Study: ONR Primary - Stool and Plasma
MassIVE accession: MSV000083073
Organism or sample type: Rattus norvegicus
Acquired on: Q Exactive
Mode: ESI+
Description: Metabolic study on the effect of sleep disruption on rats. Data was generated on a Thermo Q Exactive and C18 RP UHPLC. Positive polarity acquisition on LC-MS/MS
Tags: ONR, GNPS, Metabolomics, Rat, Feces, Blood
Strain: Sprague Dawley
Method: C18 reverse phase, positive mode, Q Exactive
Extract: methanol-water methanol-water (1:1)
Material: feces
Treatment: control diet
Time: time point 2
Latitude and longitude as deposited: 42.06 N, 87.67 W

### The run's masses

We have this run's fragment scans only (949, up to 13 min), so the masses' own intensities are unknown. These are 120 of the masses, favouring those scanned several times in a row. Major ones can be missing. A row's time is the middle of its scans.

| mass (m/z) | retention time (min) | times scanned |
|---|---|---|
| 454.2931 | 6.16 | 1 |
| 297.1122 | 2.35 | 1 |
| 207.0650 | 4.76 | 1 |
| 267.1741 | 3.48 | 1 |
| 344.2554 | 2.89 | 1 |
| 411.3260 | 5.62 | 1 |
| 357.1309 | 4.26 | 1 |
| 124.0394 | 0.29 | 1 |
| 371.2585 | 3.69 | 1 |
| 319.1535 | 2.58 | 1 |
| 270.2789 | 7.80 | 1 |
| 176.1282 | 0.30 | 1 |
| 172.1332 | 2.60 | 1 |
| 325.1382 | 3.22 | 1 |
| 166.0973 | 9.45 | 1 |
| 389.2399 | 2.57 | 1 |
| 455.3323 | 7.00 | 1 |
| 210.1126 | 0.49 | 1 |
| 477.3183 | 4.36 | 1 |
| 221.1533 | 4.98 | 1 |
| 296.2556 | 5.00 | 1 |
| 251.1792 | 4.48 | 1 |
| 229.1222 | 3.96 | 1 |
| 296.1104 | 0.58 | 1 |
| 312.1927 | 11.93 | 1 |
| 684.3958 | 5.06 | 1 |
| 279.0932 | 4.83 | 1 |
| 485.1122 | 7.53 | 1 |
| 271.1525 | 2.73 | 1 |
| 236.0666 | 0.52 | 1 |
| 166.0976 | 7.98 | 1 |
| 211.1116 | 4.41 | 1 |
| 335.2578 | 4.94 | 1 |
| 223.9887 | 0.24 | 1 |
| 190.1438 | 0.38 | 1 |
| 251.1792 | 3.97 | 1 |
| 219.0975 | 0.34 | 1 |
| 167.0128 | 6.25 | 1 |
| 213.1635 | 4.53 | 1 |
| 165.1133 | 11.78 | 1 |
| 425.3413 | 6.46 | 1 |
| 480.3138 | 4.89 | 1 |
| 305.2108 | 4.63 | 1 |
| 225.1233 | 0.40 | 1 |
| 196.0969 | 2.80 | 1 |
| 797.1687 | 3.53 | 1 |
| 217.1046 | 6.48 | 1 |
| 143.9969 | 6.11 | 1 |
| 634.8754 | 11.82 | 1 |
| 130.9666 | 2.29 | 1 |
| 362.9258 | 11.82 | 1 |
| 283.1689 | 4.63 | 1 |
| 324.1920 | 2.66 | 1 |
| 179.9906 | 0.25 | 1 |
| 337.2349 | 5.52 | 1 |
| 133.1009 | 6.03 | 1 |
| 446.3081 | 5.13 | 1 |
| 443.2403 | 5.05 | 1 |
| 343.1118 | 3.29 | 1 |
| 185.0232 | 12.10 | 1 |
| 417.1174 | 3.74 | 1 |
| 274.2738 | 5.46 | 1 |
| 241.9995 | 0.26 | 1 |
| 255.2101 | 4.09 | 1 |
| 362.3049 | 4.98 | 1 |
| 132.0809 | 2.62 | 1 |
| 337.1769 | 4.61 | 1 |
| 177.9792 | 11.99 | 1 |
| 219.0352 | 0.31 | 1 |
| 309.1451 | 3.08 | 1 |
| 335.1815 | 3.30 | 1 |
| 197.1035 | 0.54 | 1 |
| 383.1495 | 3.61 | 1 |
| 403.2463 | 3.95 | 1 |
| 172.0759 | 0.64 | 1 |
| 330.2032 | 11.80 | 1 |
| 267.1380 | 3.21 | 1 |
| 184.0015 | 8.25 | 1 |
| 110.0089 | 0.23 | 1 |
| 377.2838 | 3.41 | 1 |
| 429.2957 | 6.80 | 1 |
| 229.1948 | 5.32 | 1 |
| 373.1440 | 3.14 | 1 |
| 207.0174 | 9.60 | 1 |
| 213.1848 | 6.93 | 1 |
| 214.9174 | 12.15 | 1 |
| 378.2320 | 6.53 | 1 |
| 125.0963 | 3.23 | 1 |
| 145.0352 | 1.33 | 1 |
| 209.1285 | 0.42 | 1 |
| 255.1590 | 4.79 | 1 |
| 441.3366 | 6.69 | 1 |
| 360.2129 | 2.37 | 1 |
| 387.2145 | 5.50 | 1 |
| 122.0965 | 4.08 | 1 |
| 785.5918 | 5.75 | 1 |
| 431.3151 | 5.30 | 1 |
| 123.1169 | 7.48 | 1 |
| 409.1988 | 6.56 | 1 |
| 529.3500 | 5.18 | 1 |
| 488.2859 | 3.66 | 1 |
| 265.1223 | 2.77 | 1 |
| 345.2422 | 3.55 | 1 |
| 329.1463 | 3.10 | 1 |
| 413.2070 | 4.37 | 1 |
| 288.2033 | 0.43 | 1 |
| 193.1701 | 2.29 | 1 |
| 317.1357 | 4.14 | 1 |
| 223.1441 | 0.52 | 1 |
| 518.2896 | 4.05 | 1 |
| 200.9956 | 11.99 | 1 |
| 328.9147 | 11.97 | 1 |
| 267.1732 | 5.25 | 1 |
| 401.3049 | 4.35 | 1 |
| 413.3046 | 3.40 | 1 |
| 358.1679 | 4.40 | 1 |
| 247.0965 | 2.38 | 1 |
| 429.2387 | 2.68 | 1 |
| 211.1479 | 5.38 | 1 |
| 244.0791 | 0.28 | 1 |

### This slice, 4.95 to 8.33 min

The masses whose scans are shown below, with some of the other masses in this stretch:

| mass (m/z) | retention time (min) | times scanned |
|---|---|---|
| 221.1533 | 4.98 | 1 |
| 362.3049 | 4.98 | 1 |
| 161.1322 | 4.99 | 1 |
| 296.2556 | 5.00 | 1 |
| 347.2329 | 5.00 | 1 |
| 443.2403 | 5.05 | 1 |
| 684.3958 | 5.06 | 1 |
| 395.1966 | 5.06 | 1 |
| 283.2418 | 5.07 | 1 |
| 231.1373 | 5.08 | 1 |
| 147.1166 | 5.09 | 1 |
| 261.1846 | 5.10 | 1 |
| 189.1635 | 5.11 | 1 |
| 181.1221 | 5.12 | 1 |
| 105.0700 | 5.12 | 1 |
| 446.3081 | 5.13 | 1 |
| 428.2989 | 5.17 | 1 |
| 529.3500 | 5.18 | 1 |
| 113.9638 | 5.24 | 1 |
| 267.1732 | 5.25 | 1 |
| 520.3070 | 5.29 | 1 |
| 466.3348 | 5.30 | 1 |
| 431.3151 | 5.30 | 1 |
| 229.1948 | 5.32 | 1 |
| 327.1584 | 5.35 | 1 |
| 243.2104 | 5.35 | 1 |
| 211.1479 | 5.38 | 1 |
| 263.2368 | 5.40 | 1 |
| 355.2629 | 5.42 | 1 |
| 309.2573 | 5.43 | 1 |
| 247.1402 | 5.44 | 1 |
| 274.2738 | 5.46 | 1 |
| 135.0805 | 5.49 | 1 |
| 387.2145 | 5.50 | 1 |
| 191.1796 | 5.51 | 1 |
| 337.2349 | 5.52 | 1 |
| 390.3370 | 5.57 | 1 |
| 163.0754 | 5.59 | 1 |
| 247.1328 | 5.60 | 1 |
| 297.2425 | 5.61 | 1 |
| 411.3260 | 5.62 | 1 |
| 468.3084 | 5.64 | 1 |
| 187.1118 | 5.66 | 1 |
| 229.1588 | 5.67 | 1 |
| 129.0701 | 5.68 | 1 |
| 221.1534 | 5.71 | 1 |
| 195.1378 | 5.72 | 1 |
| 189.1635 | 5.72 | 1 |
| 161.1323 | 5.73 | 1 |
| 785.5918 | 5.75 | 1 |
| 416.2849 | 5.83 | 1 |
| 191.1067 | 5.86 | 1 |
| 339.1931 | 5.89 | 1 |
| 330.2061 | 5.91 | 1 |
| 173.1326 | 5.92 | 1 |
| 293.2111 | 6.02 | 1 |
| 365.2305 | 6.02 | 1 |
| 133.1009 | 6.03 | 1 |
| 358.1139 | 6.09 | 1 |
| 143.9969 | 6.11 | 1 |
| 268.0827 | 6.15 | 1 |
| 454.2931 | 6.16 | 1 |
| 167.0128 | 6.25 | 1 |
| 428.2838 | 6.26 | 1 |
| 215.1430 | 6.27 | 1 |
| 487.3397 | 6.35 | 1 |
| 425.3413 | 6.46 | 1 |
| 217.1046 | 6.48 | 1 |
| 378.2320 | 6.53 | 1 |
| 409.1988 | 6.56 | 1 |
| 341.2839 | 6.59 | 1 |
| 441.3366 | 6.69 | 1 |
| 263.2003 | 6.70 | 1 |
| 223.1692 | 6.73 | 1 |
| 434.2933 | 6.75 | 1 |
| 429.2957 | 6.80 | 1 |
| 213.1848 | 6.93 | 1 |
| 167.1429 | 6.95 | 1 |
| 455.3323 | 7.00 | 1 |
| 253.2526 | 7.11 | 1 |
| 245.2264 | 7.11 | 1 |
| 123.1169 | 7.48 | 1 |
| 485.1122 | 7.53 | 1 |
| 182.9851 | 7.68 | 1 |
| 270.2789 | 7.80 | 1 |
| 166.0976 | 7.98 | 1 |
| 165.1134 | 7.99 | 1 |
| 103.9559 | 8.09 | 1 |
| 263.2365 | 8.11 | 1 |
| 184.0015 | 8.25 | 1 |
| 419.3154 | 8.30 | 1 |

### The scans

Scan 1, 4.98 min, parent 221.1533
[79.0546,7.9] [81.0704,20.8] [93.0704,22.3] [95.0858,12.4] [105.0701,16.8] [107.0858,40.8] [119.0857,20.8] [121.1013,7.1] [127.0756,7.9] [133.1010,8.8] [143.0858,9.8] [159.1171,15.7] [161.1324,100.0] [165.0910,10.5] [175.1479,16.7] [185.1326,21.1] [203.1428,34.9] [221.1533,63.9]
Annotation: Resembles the [M+H-H2O]+ spectrum of Walleminone (C=C1CC(O)C(O)C(C)C(=O)CC2C1CC2(C)C, m/z 235.1693); the precursor differs by -CH2. That gives C14H21O2+. Treat the relationship as a lead only.
Peak formulas, by exact mass:
- 79.0546: C6H7+
- 81.0704: C6H9+
- 93.0704: C7H9+
- 95.0858: C7H11+
- 105.0701: C8H9+
- 107.0858: C8H11+
- 119.0857: C9H11+
- 121.1013: C9H13+
- 127.0756: C7H11O2+ (loss of C7H10)
- 133.1010: C10H13+ (loss of C4H8O2)
- 143.0858: C11H11+
- 159.1171: C12H15+ (loss of C2H6O2)
- 161.1324: C12H17+ (loss of C2H4O2)
- 165.0910: C10H13O2+ (loss of C4H8)
- 175.1479: C13H19+ (loss of CH2O2)
- 185.1326: C14H17+ (loss of 2 H2O)
- 203.1428: C14H19O+ (loss of H2O)
- 221.1533: precursor

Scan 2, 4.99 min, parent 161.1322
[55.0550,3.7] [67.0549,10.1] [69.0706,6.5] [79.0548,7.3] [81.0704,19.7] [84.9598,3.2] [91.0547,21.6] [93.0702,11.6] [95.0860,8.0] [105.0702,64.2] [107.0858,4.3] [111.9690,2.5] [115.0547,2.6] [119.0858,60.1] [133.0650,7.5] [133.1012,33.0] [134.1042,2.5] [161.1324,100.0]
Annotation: Composition C12H17+; not identified further.
Peak formulas, by exact mass:
- 55.0550: C4H7+
- 67.0549: C5H7+ (loss of C7H10)
- 69.0706: C5H9+ (loss of C7H8)
- 79.0548: C6H7+ (loss of C6H10)
- 81.0704: C6H9+ (loss of C6H8)
- 91.0547: C7H7+ (loss of C5H10)
- 93.0702: C7H9+ (loss of C5H8)
- 95.0860: C7H11+ (loss of C5H6)
- 105.0702: C8H9+ (loss of C4H8)
- 107.0858: C8H11+ (loss of C4H6)
- 119.0858: C9H11+ (loss of C3H6)
- 133.1012: C10H13+ (loss of C2H4)
- 161.1324: precursor

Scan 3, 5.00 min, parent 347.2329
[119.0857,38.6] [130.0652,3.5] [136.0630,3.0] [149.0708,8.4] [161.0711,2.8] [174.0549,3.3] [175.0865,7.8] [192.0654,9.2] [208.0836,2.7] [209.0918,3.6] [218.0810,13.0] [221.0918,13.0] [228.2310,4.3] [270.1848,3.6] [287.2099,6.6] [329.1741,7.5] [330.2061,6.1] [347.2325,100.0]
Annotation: C20H31N2O3+; most likely C20H30N2O3 as [M+H]+. No structure assigned.
Peak formulas, by exact mass:
- 119.0857: C9H11+
- 130.0652: C9H8N+
- 149.0708: C8H9N2O+
- 161.0711: C9H9N2O+
- 174.0549: C10H8NO2+
- 175.0865: C10H11N2O+
- 192.0654: C10H10NO3+
- 209.0918: C10H13N2O3+
- 218.0810: C12H12NO3+
- 221.0918: C11H13N2O3+
- 270.1848: C18H24NO+ (loss of C2H7NO2)
- 330.2061: C20H28NO3+ (loss of NH3)
- 347.2325: precursor

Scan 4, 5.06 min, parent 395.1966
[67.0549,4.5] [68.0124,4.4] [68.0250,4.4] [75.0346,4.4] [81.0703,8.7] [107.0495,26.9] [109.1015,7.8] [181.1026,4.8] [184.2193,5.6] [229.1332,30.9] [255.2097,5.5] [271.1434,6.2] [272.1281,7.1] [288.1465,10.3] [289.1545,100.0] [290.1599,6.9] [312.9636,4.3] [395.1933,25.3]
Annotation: C23H27N2O4+; most likely C23H26N2O4 as [M+H]+. No structure assigned.
Peak formulas, by exact mass:
- 67.0549: C5H7+
- 68.0124: C3H2NO+
- 81.0703: C6H9+
- 107.0495: C7H7O+
- 109.1015: C8H13+
- 229.1332: C14H17N2O+
- 271.1434: C16H19N2O2+
- 272.1281: C16H18NO3+
- 288.1465: C16H20N2O3+•
- 289.1545: C16H21N2O3+
- 395.1933: precursor

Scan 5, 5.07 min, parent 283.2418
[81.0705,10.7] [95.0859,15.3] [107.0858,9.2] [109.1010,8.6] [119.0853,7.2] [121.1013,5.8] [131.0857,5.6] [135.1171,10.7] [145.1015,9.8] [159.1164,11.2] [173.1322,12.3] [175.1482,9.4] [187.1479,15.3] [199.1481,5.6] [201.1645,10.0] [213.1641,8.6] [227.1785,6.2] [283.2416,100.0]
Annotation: Composition C21H31+; not identified further.
Chance of each structure for C21H34O2 [M+H-2H2O]+:
- C=CC1CCC2C3C(O)CC4CC(O)CCC4(C)C3CCC12C, p=13%
- C=CC1CCC2C3CCC4CC(O)CCC4(C)C3CC(O)C12C, p=9%
- none of these, p=78%
Peak formulas, by exact mass:
- 81.0705: C6H9+
- 95.0859: C7H11+
- 107.0858: C8H11+
- 109.1010: C8H13+
- 119.0853: C9H11+
- 121.1013: C9H13+
- 131.0857: C10H11+
- 135.1171: C10H15+
- 145.1015: C11H13+
- 159.1164: C12H15+
- 173.1322: C13H17+
- 175.1482: C13H19+
- 187.1479: C14H19+ (loss of C7H12)
- 199.1481: C15H19+ (loss of C6H12)
- 201.1645: C15H21+ (loss of C6H10)
- 213.1641: C16H21+ (loss of C5H10)
- 283.2416: precursor

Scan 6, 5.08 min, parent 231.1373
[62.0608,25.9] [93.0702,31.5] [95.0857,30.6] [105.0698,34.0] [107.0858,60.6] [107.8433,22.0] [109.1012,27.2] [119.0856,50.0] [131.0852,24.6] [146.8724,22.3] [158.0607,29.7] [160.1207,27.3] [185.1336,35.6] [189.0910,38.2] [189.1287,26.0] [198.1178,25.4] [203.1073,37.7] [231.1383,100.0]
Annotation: Composition C15H19O2+; not identified further.
Chance of each structure for C15H18O2 [M+H]+:
- Dehydrocostus lactone, C=C1C(=O)OC2C1CCC(=C)C1CCC(=C)C12, p=33%
- Furanodienone, CC1=CC(=O)c2c(C)coc2CC(C)=CCC1, p=10%
- none of these, p=57%
Peak formulas, by exact mass:
- 93.0702: C7H9+
- 95.0857: C7H11+
- 105.0698: C8H9+
- 107.0858: C8H11+
- 109.1012: C8H13+
- 119.0856: C9H11+
- 131.0852: C10H11+
- 185.1336: C14H17+ (loss of CH2O2)
- 189.0910: C12H13O2+ (loss of C3H6)
- 203.1073: C13H15O2+ (loss of C2H4)
- 231.1383: precursor

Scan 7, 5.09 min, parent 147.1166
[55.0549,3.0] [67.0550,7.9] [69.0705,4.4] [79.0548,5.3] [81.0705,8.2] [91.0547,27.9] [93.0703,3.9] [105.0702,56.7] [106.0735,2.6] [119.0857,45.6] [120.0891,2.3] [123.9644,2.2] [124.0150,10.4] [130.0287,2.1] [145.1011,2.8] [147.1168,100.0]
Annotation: Composition C11H15+; not identified further.
Peak formulas, by exact mass:
- 55.0549: C4H7+ (loss of C7H8)
- 67.0550: C5H7+ (loss of C6H8)
- 69.0705: C5H9+ (loss of C6H6)
- 79.0548: C6H7+ (loss of C5H8)
- 81.0705: C6H9+ (loss of C5H6)
- 91.0547: C7H7+ (loss of C4H8)
- 93.0703: C7H9+ (loss of C4H6)
- 105.0702: C8H9+ (loss of C3H6)
- 119.0857: C9H11+ (loss of C2H4)
- 147.1168: precursor

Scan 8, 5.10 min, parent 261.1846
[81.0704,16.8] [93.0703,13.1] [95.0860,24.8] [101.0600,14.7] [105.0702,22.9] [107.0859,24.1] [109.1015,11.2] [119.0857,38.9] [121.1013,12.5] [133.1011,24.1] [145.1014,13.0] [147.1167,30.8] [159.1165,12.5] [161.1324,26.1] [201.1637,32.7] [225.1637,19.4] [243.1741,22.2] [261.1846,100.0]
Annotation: Composition C17H25O2+; not identified further.
Peak formulas, by exact mass:
- 81.0704: C6H9+
- 93.0703: C7H9+
- 95.0860: C7H11+
- 101.0600: C5H9O2+
- 105.0702: C8H9+
- 107.0859: C8H11+
- 109.1015: C8H13+
- 119.0857: C9H11+
- 121.1013: C9H13+
- 133.1011: C10H13+
- 145.1014: C11H13+
- 147.1167: C11H15+
- 159.1165: C12H15+
- 161.1324: C12H17+
- 201.1637: C15H21+ (loss of C2H4O2)
- 225.1637: C17H21+ (loss of 2 H2O)
- 243.1741: C17H23O+ (loss of H2O)
- 261.1846: precursor

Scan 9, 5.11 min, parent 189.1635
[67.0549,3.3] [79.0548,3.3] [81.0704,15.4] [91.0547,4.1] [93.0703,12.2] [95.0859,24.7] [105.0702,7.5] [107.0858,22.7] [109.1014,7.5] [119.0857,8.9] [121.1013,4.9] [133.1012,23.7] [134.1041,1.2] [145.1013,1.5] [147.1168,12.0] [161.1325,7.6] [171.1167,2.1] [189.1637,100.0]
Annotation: Composition C14H21+; not identified further.
Peak formulas, by exact mass:
- 67.0549: C5H7+
- 79.0548: C6H7+
- 81.0704: C6H9+
- 91.0547: C7H7+ (loss of C7H14)
- 93.0703: C7H9+ (loss of C7H12)
- 95.0859: C7H11+ (loss of C7H10)
- 105.0702: C8H9+ (loss of C6H12)
- 107.0858: C8H11+ (loss of C6H10)
- 109.1014: C8H13+ (loss of C6H8)
- 119.0857: C9H11+ (loss of C5H10)
- 121.1013: C9H13+ (loss of C5H8)
- 133.1012: C10H13+ (loss of C4H8)
- 145.1013: C11H13+ (loss of C3H8)
- 147.1168: C11H15+ (loss of C3H6)
- 161.1325: C12H17+ (loss of C2H4)
- 189.1637: precursor

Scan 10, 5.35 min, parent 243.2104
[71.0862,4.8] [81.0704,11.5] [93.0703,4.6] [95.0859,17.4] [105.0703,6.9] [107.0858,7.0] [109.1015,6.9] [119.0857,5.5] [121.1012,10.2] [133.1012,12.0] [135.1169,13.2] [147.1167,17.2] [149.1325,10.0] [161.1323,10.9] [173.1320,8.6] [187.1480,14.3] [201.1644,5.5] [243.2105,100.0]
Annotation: Composition C18H27+; not identified further.
Peak formulas, by exact mass:
- 71.0862: C5H11+
- 81.0704: C6H9+
- 93.0703: C7H9+
- 95.0859: C7H11+
- 105.0703: C8H9+
- 107.0858: C8H11+
- 109.1015: C8H13+
- 119.0857: C9H11+
- 121.1012: C9H13+
- 133.1012: C10H13+
- 135.1169: C10H15+
- 147.1167: C11H15+ (loss of C7H12)
- 149.1325: C11H17+ (loss of C7H10)
- 161.1323: C12H17+ (loss of C6H10)
- 173.1320: C13H17+ (loss of C5H10)
- 187.1480: C14H19+ (loss of C4H8)
- 201.1644: C15H21+ (loss of C3H6)
- 243.2105: precursor

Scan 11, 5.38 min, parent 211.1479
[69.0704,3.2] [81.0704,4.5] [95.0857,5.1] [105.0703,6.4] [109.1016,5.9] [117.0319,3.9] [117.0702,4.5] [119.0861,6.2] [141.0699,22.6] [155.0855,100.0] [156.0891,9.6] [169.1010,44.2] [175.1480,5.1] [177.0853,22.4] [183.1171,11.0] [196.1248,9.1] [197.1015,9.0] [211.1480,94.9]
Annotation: Composition C16H19+; not identified further.
Peak formulas, by exact mass:
- 81.0704: C6H9+
- 95.0857: C7H11+
- 105.0703: C8H9+
- 109.1016: C8H13+
- 117.0702: C9H9+ (loss of C7H10)
- 119.0861: C9H11+ (loss of C7H8)
- 141.0699: C11H9+ (loss of C5H10)
- 155.0855: C12H11+ (loss of C4H8)
- 169.1010: C13H13+ (loss of C3H6)
- 183.1171: C14H15+ (loss of C2H4)
- 211.1480: precursor

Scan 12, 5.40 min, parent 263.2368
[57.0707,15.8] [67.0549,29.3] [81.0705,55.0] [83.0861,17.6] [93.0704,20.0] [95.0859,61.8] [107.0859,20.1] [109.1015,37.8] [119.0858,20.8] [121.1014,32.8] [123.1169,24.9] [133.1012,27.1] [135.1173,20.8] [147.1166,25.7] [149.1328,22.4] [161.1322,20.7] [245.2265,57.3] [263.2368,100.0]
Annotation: Composition C18H31O+; not identified further.
Peak formulas, by exact mass:
- 57.0707: C4H9+
- 67.0549: C5H7+
- 81.0705: C6H9+
- 83.0861: C6H11+
- 93.0704: C7H9+
- 95.0859: C7H11+
- 107.0859: C8H11+
- 109.1015: C8H13+
- 119.0858: C9H11+
- 121.1014: C9H13+
- 123.1169: C9H15+
- 133.1012: C10H13+
- 135.1173: C10H15+
- 147.1166: C11H15+
- 149.1328: C11H17+
- 161.1322: C12H17+
- 245.2265: C18H29+ (loss of H2O)
- 263.2368: precursor

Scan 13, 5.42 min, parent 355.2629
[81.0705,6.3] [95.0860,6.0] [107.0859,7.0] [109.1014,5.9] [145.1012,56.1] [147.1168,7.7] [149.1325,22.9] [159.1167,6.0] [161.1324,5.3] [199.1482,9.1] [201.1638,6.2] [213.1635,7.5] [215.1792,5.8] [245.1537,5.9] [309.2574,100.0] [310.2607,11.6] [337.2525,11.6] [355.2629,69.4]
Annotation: Composition C24H35O2+; not identified further. Class: Steroids and steroid derivatives.
Peak formulas, by exact mass:
- 81.0705: C6H9+
- 95.0860: C7H11+
- 107.0859: C8H11+
- 109.1014: C8H13+
- 145.1012: C11H13+
- 147.1168: C11H15+
- 149.1325: C11H17+
- 159.1167: C12H15+
- 161.1324: C12H17+
- 199.1482: C15H19+
- 201.1638: C15H21+
- 213.1635: C16H21+
- 215.1792: C16H23+
- 245.1537: C16H21O2+
- 309.2574: C23H33+ (loss of CH2O2)
- 337.2525: C24H33O+ (loss of H2O)
- 355.2629: precursor

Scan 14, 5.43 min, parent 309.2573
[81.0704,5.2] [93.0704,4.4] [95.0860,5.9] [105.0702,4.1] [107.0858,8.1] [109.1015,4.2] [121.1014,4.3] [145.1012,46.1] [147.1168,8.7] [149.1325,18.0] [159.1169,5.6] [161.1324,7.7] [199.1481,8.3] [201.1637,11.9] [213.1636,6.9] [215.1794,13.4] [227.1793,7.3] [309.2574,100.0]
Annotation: Composition C23H33+; not identified further. Possibly formed in the source.
Peak formulas, by exact mass:
- 81.0704: C6H9+
- 93.0704: C7H9+
- 95.0860: C7H11+
- 105.0702: C8H9+
- 107.0858: C8H11+
- 109.1015: C8H13+
- 121.1014: C9H13+
- 145.1012: C11H13+
- 147.1168: C11H15+
- 149.1325: C11H17+
- 159.1169: C12H15+
- 161.1324: C12H17+
- 199.1481: C15H19+
- 201.1637: C15H21+
- 213.1636: C16H21+ (loss of C7H12)
- 215.1794: C16H23+ (loss of C7H10)
- 227.1793: C17H23+ (loss of C6H10)
- 309.2574: precursor

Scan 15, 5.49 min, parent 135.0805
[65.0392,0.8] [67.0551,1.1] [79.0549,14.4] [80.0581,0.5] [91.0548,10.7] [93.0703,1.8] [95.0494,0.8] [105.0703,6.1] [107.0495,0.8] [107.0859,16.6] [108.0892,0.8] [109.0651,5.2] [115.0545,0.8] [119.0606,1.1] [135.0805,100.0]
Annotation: Composition C9H11O+; not identified further.
Peak formulas, by exact mass:
- 65.0392: C5H5+ (loss of C4H6O)
- 67.0551: C5H7+ (loss of C4H4O)
- 79.0549: C6H7+ (loss of C3H4O)
- 91.0548: C7H7+ (loss of C2H4O)
- 93.0703: C7H9+ (loss of C2H2O)
- 95.0494: C6H7O+ (loss of C3H4)
- 105.0703: C8H9+ (loss of CH2O)
- 107.0495: C7H7O+ (loss of C2H4)
- 107.0859: C8H11+ (loss of CO)
- 109.0651: C7H9O+ (loss of C2H2)
- 135.0805: precursor

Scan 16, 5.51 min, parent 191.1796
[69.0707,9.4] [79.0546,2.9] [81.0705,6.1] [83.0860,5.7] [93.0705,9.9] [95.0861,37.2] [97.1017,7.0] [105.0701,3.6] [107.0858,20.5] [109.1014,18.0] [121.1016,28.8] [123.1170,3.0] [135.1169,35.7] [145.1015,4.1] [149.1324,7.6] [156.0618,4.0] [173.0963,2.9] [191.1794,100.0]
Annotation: Composition C14H23+; not identified further.
Peak formulas, by exact mass:
- 69.0707: C5H9+
- 79.0546: C6H7+
- 81.0705: C6H9+
- 83.0860: C6H11+
- 93.0705: C7H9+ (loss of C7H14)
- 95.0861: C7H11+ (loss of C7H12)
- 97.1017: C7H13+ (loss of C7H10)
- 105.0701: C8H9+ (loss of C6H14)
- 107.0858: C8H11+ (loss of C6H12)
- 109.1014: C8H13+ (loss of C6H10)
- 121.1016: C9H13+ (loss of C5H10)
- 123.1170: C9H15+ (loss of C5H8)
- 135.1169: C10H15+ (loss of C4H8)
- 149.1324: C11H17+ (loss of C3H6)
- 191.1794: precursor

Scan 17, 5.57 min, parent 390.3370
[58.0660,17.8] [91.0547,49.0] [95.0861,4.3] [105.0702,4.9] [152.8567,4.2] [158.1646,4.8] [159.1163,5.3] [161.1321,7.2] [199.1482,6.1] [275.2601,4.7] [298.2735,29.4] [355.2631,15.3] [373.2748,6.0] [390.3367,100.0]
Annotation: C25H44NO2+; most likely C25H44NO2 as [M]+. No structure assigned.
Chance of each structure for C25H44NO2 [M]+:
- C[N+](C)(CCCCCCCCCCCCCCCC(=O)O)Cc1ccccc1 (in silico), p=20%
- COC(=O)CCCCCCCCCCCCCC[N+](C)(C)Cc1ccccc1 (in silico), p=3%
- none of these, p=77%
Peak formulas, by exact mass:
- 58.0660: C3H8N+
- 91.0547: C7H7+
- 95.0861: C7H11+
- 105.0702: C8H9+
- 159.1163: C12H15+
- 161.1321: C12H17+
- 199.1482: C15H19+
- 298.2735: C18H36NO2+ (loss of C7H8)
- 390.3367: precursor

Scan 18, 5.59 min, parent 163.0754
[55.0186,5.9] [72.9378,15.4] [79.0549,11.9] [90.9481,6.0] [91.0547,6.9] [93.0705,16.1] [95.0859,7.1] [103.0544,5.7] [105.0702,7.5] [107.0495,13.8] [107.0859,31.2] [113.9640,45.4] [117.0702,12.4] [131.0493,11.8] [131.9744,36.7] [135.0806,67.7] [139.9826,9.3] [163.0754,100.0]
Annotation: Composition C10H11O2+; not identified further.
Peak formulas, by exact mass:
- 55.0186: C3H3O+
- 79.0549: C6H7+ (loss of C4H4O2)
- 91.0547: C7H7+ (loss of C3H4O2)
- 93.0705: C7H9+ (loss of C3H2O2)
- 103.0544: C8H7+ (loss of C2H4O2)
- 105.0702: C8H9+ (loss of C2H2O2)
- 107.0495: C7H7O+ (loss of C3H4O)
- 107.0859: C8H11+ (loss of C2O2)
- 117.0702: C9H9+ (loss of CH2O2)
- 131.0493: C9H7O+ (loss of CH4O)
- 135.0806: C9H11O+ (loss of CO)
- 163.0754: precursor

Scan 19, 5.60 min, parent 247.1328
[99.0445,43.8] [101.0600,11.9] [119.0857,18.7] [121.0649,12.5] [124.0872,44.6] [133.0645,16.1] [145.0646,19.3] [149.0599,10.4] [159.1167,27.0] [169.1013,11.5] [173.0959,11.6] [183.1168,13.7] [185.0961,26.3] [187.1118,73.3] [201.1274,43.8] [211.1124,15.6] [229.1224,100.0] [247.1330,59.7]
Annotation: Composition C15H19O3+; not identified further.
Peak formulas, by exact mass:
- 99.0445: C5H7O2+
- 101.0600: C5H9O2+
- 119.0857: C9H11+
- 121.0649: C8H9O+
- 133.0645: C9H9O+
- 145.0646: C10H9O+
- 149.0599: C9H9O2+ (loss of C6H10O)
- 159.1167: C12H15+ (loss of C3H4O3)
- 169.1013: C13H13+ (loss of C2H6O3)
- 173.0959: C12H13O+ (loss of C3H6O2)
- 183.1168: C14H15+ (loss of CH2O2 + H2O)
- 185.0961: C13H13O+ (loss of C2H6O2)
- 187.1118: C13H15O+ (loss of C2H4O2)
- 201.1274: C14H17O+ (loss of CH2O2)
- 211.1124: C15H15O+ (loss of 2 H2O)
- 229.1224: C15H17O2+ (loss of H2O)
- 247.1330: precursor

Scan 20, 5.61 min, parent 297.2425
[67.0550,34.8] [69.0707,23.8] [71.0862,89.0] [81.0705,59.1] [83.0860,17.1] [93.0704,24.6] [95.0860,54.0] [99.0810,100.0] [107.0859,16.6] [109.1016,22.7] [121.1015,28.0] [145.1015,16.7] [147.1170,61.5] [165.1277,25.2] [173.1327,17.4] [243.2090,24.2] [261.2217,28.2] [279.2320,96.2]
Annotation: Composition C18H33O3+; not identified further.
Peak formulas, by exact mass:
- 67.0550: C5H7+
- 69.0707: C5H9+
- 71.0862: C5H11+
- 81.0705: C6H9+
- 83.0860: C6H11+
- 93.0704: C7H9+
- 95.0860: C7H11+
- 99.0810: C6H11O+
- 107.0859: C8H11+
- 109.1016: C8H13+
- 121.1015: C9H13+
- 145.1015: C11H13+
- 147.1170: C11H15+
- 165.1277: C11H17O+
- 261.2217: C18H29O+ (loss of 2 H2O)
- 279.2320: C18H31O2+ (loss of H2O)

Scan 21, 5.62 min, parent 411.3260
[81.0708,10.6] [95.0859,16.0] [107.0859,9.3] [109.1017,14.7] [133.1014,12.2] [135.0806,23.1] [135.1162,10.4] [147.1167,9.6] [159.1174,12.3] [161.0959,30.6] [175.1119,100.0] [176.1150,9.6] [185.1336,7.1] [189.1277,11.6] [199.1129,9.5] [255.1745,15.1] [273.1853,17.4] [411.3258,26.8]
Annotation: Composition C28H43O2+; not identified further.
Peak formulas, by exact mass:
- 81.0708: C6H9+
- 95.0859: C7H11+
- 107.0859: C8H11+
- 109.1017: C8H13+
- 133.1014: C10H13+
- 135.0806: C9H11O+
- 135.1162: C10H15+
- 147.1167: C11H15+
- 159.1174: C12H15+
- 161.0959: C11H13O+
- 175.1119: C12H15O+
- 185.1336: C14H17+
- 189.1277: C13H17O+
- 199.1129: C14H15O+
- 255.1745: C18H23O+
- 273.1853: C18H25O2+
- 411.3258: precursor

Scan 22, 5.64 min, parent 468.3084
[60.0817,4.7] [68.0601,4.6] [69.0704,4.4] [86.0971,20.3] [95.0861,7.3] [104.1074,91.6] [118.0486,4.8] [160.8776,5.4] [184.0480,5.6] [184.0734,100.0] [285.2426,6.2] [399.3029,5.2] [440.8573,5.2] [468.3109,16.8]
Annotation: lysophosphatidylcholine; LPC 14:0; C22H46NO7P; [M+H]+.
Peak formulas, by exact mass:
- 60.0817: C3H10N+
- 69.0704: C5H9+
- 86.0971: C5H12N+
- 95.0861: C7H11+
- 104.1074: C5H14NO+
- 184.0734: C5H15NO4P+
- 285.2426: C17H33O3+
- 468.3109: precursor

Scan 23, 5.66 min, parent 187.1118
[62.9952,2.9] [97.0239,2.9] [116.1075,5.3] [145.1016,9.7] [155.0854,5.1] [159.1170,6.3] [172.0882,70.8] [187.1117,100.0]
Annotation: Composition C13H15O+; not identified further.
Peak formulas, by exact mass:
- 145.1016: C11H13+ (loss of C2H2O)
- 155.0854: C12H11+ (loss of CH4O)
- 159.1170: C12H15+ (loss of CO)
- 172.0882: C12H12O+•
- 187.1117: precursor

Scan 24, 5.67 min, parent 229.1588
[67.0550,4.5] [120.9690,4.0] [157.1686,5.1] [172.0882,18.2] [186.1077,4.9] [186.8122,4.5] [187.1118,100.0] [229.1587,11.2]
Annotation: Composition C16H21O+; not identified further.
Chance of each structure for C16H20O [M+H]+:
- COc1cc2c(C)ccc(C(C)C)c2cc1C, p=22%
- CC(C)C1=Cc2c(ccc3c2OCCCC3)C1, p=18%
- 3-methyl-8-propan-2-yl-1,2,3,4-tetrahydrodibenzofuran, CC1CCc2c(oc3ccc(C(C)C)cc23)C1, p=13%
- none of these, p=47%
Peak formulas, by exact mass:
- 67.0550: C5H7+
- 172.0882: C12H12O+•
- 187.1118: C13H15O+ (loss of C3H6)
- 229.1587: precursor

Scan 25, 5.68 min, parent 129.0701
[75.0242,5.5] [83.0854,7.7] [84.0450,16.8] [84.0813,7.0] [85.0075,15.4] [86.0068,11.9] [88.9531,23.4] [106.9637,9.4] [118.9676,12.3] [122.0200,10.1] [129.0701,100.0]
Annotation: No confident formula. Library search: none.

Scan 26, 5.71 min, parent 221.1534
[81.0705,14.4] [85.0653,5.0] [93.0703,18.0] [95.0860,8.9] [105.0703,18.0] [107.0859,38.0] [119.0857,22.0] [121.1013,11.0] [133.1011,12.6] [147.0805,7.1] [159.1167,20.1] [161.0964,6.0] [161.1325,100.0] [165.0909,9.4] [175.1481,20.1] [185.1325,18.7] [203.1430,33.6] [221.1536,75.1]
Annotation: C14H21O2+; most likely C14H20O2 as [M+H]+. No structure assigned.
Peak formulas, by exact mass:
- 81.0705: C6H9+
- 85.0653: C5H9O+
- 93.0703: C7H9+
- 95.0860: C7H11+
- 105.0703: C8H9+
- 107.0859: C8H11+
- 119.0857: C9H11+
- 121.1013: C9H13+
- 133.1011: C10H13+ (loss of C4H8O2)
- 147.0805: C10H11O+ (loss of C4H10O)
- 159.1167: C12H15+ (loss of C2H6O2)
- 161.0964: C11H13O+ (loss of C3H8O)
- 161.1325: C12H17+ (loss of C2H4O2)
- 165.0909: C10H13O2+ (loss of C4H8)
- 175.1481: C13H19+ (loss of CH2O2)
- 185.1325: C14H17+ (loss of 2 H2O)
- 203.1430: C14H19O+ (loss of H2O)
- 221.1536: precursor

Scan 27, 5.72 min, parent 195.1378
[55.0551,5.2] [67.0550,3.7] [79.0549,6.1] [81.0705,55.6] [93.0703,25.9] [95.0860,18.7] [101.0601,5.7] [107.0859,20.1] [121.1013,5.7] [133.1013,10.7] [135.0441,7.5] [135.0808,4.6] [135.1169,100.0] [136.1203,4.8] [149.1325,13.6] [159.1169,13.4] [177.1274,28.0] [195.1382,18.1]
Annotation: C12H19O2+; most likely C12H18O2 as [M+H]+. No structure assigned.
Peak formulas, by exact mass:
- 55.0551: C4H7+
- 79.0549: C6H7+
- 81.0705: C6H9+
- 93.0703: C7H9+
- 95.0860: C7H11+
- 101.0601: C5H9O2+ (loss of C7H10)
- 107.0859: C8H11+ (loss of C4H8O2)
- 121.1013: C9H13+ (loss of C3H6O2)
- 133.1013: C10H13+ (loss of C2H6O2)
- 135.0808: C9H11O+ (loss of C3H8O)
- 135.1169: C10H15+ (loss of C2H4O2)
- 149.1325: C11H17+ (loss of CH2O2)
- 159.1169: C12H15+ (loss of 2 H2O)
- 177.1274: C12H17O+ (loss of H2O)
- 195.1382: precursor

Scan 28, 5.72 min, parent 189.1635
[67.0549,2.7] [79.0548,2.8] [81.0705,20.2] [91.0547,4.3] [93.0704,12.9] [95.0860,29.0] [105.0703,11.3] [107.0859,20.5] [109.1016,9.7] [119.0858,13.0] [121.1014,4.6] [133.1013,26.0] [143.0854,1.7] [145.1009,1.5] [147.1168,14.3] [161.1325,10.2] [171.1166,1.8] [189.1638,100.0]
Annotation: Composition C14H21+; not identified further.
Peak formulas, by exact mass:
- 67.0549: C5H7+
- 79.0548: C6H7+
- 81.0705: C6H9+
- 91.0547: C7H7+ (loss of C7H14)
- 93.0704: C7H9+ (loss of C7H12)
- 95.0860: C7H11+ (loss of C7H10)
- 105.0703: C8H9+ (loss of C6H12)
- 107.0859: C8H11+ (loss of C6H10)
- 109.1016: C8H13+ (loss of C6H8)
- 119.0858: C9H11+ (loss of C5H10)
- 121.1014: C9H13+ (loss of C5H8)
- 133.1013: C10H13+ (loss of C4H8)
- 145.1009: C11H13+ (loss of C3H8)
- 147.1168: C11H15+ (loss of C3H6)
- 161.1325: C12H17+ (loss of C2H4)
- 189.1638: precursor

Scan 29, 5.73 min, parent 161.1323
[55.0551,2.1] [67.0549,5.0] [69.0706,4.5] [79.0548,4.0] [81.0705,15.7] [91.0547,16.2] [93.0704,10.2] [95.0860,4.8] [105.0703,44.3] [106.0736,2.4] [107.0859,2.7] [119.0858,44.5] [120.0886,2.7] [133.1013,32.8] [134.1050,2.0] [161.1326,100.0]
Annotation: Composition C12H17+; not identified further.
Peak formulas, by exact mass:
- 55.0551: C4H7+
- 67.0549: C5H7+ (loss of C7H10)
- 69.0706: C5H9+ (loss of C7H8)
- 79.0548: C6H7+ (loss of C6H10)
- 81.0705: C6H9+ (loss of C6H8)
- 91.0547: C7H7+ (loss of C5H10)
- 93.0704: C7H9+ (loss of C5H8)
- 95.0860: C7H11+ (loss of C5H6)
- 105.0703: C8H9+ (loss of C4H8)
- 107.0859: C8H11+ (loss of C4H6)
- 119.0858: C9H11+ (loss of C3H6)
- 133.1013: C10H13+ (loss of C2H4)
- 161.1326: precursor

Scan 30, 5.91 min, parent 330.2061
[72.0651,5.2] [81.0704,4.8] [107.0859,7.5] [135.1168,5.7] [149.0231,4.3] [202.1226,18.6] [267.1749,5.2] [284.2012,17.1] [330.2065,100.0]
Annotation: Composition C20H28NO3+; not identified further.
Chance of each structure for C20H27NO3 [M+H]+:
- CC1(C(=O)O)CCCC2(C)C1CCC1(C)C3=C(CCC12)C(=O)N=C3 (in silico), p=14%
- CC(C)c1ccc2c(c1)NC(=O)CC1C(C)(C(=O)O)CCCC21C, p=11%
- NCC1OC(C23CC4CC(CC(C4)C2)C3)Cc2c1ccc(O)c2O, p=9%
- none of these, p=66%
Peak formulas, by exact mass:
- 81.0704: C6H9+
- 107.0859: C8H11+
- 135.1168: C10H15+
- 149.0231: C8H5O3+
- 202.1226: C13H16NO+
- 267.1749: C19H23O+ (loss of CH5NO2)
- 284.2012: C19H26NO+ (loss of CH2O2)
- 330.2065: precursor

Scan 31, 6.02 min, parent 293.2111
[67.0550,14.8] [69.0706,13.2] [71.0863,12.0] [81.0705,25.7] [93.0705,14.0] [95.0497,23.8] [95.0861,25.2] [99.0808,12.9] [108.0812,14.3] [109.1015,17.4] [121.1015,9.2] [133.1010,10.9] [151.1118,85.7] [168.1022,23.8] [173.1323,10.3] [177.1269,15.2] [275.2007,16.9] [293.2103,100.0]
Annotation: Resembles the [M+H-H2O]+ spectrum of FA 18:3;O (m/z 277.2162); the precursor differs by +O. Ion formula C18H29O3+. Treat the relationship as a lead only.
Peak formulas, by exact mass:
- 67.0550: C5H7+
- 69.0706: C5H9+
- 71.0863: C5H11+
- 81.0705: C6H9+
- 93.0705: C7H9+
- 95.0497: C6H7O+
- 95.0861: C7H11+
- 99.0808: C6H11O+
- 109.1015: C8H13+
- 121.1015: C9H13+
- 133.1010: C10H13+
- 151.1118: C10H15O+
- 173.1323: C13H17+
- 177.1269: C12H17O+
- 275.2007: C18H27O2+ (loss of H2O)
- 293.2103: precursor

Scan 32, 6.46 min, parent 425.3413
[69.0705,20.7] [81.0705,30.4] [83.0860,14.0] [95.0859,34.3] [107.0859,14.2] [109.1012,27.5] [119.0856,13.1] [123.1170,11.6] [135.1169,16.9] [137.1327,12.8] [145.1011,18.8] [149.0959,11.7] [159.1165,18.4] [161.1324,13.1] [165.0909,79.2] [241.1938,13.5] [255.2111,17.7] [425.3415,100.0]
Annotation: C29H45O2+; most likely C29H44O2 as [M+H]+. No structure assigned. Class: Prenol lipids.
Chance of each structure:
- alpha-Tocotrienol, CC(C)=CCCC(C)=CCCC(C)=CCCC1(C)CCc2c(C)c(O)c(C)c(C)c2O1 as [M+H]+, p=50%
- C=C(CCC=C(C)CCC=C(C)CCC=C(C)C)CCc1c(C)c(O)c(C)c(C)c1O as [M+H]+, p=7%
- CC(C)=CCCC(C)=CCCC(C)=CCCC(C)(O)CCc1c(C)c(O)c(C)c(C)c1O as [M+H-H2O]+, p=5%
- C=CC(=C(C)CCC=C(C)CCCC(C)C)C1(C)CCc2c(C)c(O)c(C)c(C)c2O1 as [M+H]+, p=4%
- CC(C)=CCCC(C)=CCCC(C)=CCCC(C)(O)CCc1c(C)c(C)c(O)c(O)c1C as [M+H-H2O]+, p=4%
- none of these, p=30%
Peak formulas, by exact mass:
- 69.0705: C5H9+
- 81.0705: C6H9+
- 83.0860: C6H11+
- 95.0859: C7H11+
- 107.0859: C8H11+
- 109.1012: C8H13+
- 119.0856: C9H11+
- 123.1170: C9H15+
- 135.1169: C10H15+
- 137.1327: C10H17+
- 145.1011: C11H13+
- 149.0959: C10H13O+
- 159.1165: C12H15+
- 161.1324: C12H17+
- 165.0909: C10H13O2+
- 255.2111: C19H27+
- 425.3415: precursor

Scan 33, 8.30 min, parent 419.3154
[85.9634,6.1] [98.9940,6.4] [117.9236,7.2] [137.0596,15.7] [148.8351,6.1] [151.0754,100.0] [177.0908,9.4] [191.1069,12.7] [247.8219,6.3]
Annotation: Composition C26H43O4+; not identified further.
Peak formulas, by exact mass:
- 137.0596: C8H9O2+
- 151.0754: C9H11O2+
- 177.0908: C11H13O2+
- 191.1069: C12H15O2+

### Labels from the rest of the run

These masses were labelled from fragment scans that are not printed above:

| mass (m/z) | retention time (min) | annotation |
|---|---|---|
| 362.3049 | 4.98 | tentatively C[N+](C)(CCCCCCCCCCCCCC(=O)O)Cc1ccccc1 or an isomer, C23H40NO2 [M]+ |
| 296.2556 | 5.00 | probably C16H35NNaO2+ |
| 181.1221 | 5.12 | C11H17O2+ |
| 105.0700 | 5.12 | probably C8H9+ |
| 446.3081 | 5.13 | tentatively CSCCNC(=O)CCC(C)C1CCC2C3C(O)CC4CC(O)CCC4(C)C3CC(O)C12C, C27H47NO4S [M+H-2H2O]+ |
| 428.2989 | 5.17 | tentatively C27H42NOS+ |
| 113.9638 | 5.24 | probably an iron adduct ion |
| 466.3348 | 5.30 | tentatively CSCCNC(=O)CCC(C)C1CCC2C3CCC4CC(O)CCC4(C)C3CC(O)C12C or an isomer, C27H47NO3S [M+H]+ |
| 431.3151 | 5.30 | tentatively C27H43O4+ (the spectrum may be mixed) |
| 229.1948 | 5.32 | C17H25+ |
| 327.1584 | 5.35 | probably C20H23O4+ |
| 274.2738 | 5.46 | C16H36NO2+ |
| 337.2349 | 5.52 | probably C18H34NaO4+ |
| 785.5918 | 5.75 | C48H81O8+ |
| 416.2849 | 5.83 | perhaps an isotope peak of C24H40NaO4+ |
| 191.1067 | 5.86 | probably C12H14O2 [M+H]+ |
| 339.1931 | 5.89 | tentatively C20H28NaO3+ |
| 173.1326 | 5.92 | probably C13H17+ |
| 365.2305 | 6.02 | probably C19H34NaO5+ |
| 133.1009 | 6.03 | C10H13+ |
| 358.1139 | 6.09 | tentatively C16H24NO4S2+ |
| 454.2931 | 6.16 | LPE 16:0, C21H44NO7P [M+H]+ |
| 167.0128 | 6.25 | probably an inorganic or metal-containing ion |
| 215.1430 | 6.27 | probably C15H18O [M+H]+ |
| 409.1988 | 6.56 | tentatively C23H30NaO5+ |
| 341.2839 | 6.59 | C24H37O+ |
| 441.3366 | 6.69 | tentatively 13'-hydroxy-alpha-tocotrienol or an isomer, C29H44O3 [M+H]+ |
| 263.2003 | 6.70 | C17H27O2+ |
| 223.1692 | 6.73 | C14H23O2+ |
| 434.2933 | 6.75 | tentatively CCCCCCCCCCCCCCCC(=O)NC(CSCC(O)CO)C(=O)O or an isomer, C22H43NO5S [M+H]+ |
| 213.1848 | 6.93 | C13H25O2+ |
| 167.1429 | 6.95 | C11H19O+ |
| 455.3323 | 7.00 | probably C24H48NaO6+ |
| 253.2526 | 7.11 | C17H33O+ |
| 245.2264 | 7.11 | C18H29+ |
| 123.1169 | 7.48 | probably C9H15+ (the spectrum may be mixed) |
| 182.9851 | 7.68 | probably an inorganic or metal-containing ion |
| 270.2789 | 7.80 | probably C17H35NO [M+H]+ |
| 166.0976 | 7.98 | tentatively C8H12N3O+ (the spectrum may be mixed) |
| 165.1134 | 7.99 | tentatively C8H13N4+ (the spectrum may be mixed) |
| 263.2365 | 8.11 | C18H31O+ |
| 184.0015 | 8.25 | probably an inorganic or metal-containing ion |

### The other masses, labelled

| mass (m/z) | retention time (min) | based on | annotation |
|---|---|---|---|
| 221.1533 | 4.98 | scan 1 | C14H21O2+ |
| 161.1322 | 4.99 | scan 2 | C12H17+ |
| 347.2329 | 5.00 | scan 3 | probably C20H30N2O3 [M+H]+ |
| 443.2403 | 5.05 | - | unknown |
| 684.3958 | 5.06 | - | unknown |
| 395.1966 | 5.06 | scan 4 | probably C23H26N2O4 [M+H]+ |
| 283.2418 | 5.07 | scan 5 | C21H31+ |
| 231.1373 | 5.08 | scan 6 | C15H19O2+ |
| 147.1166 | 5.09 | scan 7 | C11H15+ |
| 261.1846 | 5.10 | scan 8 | C17H25O2+ |
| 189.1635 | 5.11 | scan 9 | C14H21+ |
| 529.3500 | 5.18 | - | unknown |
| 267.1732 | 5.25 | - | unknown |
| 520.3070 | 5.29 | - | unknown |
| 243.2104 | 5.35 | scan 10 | C18H27+ |
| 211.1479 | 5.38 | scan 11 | C16H19+ |
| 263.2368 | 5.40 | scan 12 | C18H31O+ |
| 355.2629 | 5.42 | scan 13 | C24H35O2+ |
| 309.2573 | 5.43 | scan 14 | probably C23H33+ |
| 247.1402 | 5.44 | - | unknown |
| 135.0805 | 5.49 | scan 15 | C9H11O+ |
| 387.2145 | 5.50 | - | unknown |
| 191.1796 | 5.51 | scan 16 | C14H23+ |
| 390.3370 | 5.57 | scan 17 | probably C25H44NO2 [M]+ |
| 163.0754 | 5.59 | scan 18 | C10H11O2+ |
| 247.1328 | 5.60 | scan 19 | C15H19O3+ |
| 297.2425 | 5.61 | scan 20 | C18H33O3+ |
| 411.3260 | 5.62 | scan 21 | C28H43O2+ |
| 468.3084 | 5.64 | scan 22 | LPC 14:0, C22H46NO7P [M+H]+ |
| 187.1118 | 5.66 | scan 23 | C13H15O+ |
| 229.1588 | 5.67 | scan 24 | C16H21O+ |
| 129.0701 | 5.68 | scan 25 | unknown |
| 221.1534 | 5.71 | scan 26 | probably C14H20O2 [M+H]+ |
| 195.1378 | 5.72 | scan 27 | probably C12H18O2 [M+H]+ |
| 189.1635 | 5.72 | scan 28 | C14H21+ |
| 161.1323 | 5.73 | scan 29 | C12H17+ |
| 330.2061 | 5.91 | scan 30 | C20H28NO3+ |
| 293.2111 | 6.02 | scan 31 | C18H29O3+ |
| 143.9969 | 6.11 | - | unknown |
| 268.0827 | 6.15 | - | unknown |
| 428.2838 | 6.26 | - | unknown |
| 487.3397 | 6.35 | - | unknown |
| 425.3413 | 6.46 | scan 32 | probably C29H44O2 [M+H]+ |
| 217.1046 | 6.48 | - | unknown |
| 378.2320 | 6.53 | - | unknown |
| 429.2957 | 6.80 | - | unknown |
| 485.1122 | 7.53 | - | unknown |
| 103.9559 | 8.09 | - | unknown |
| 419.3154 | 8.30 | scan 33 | C26H43O4+ |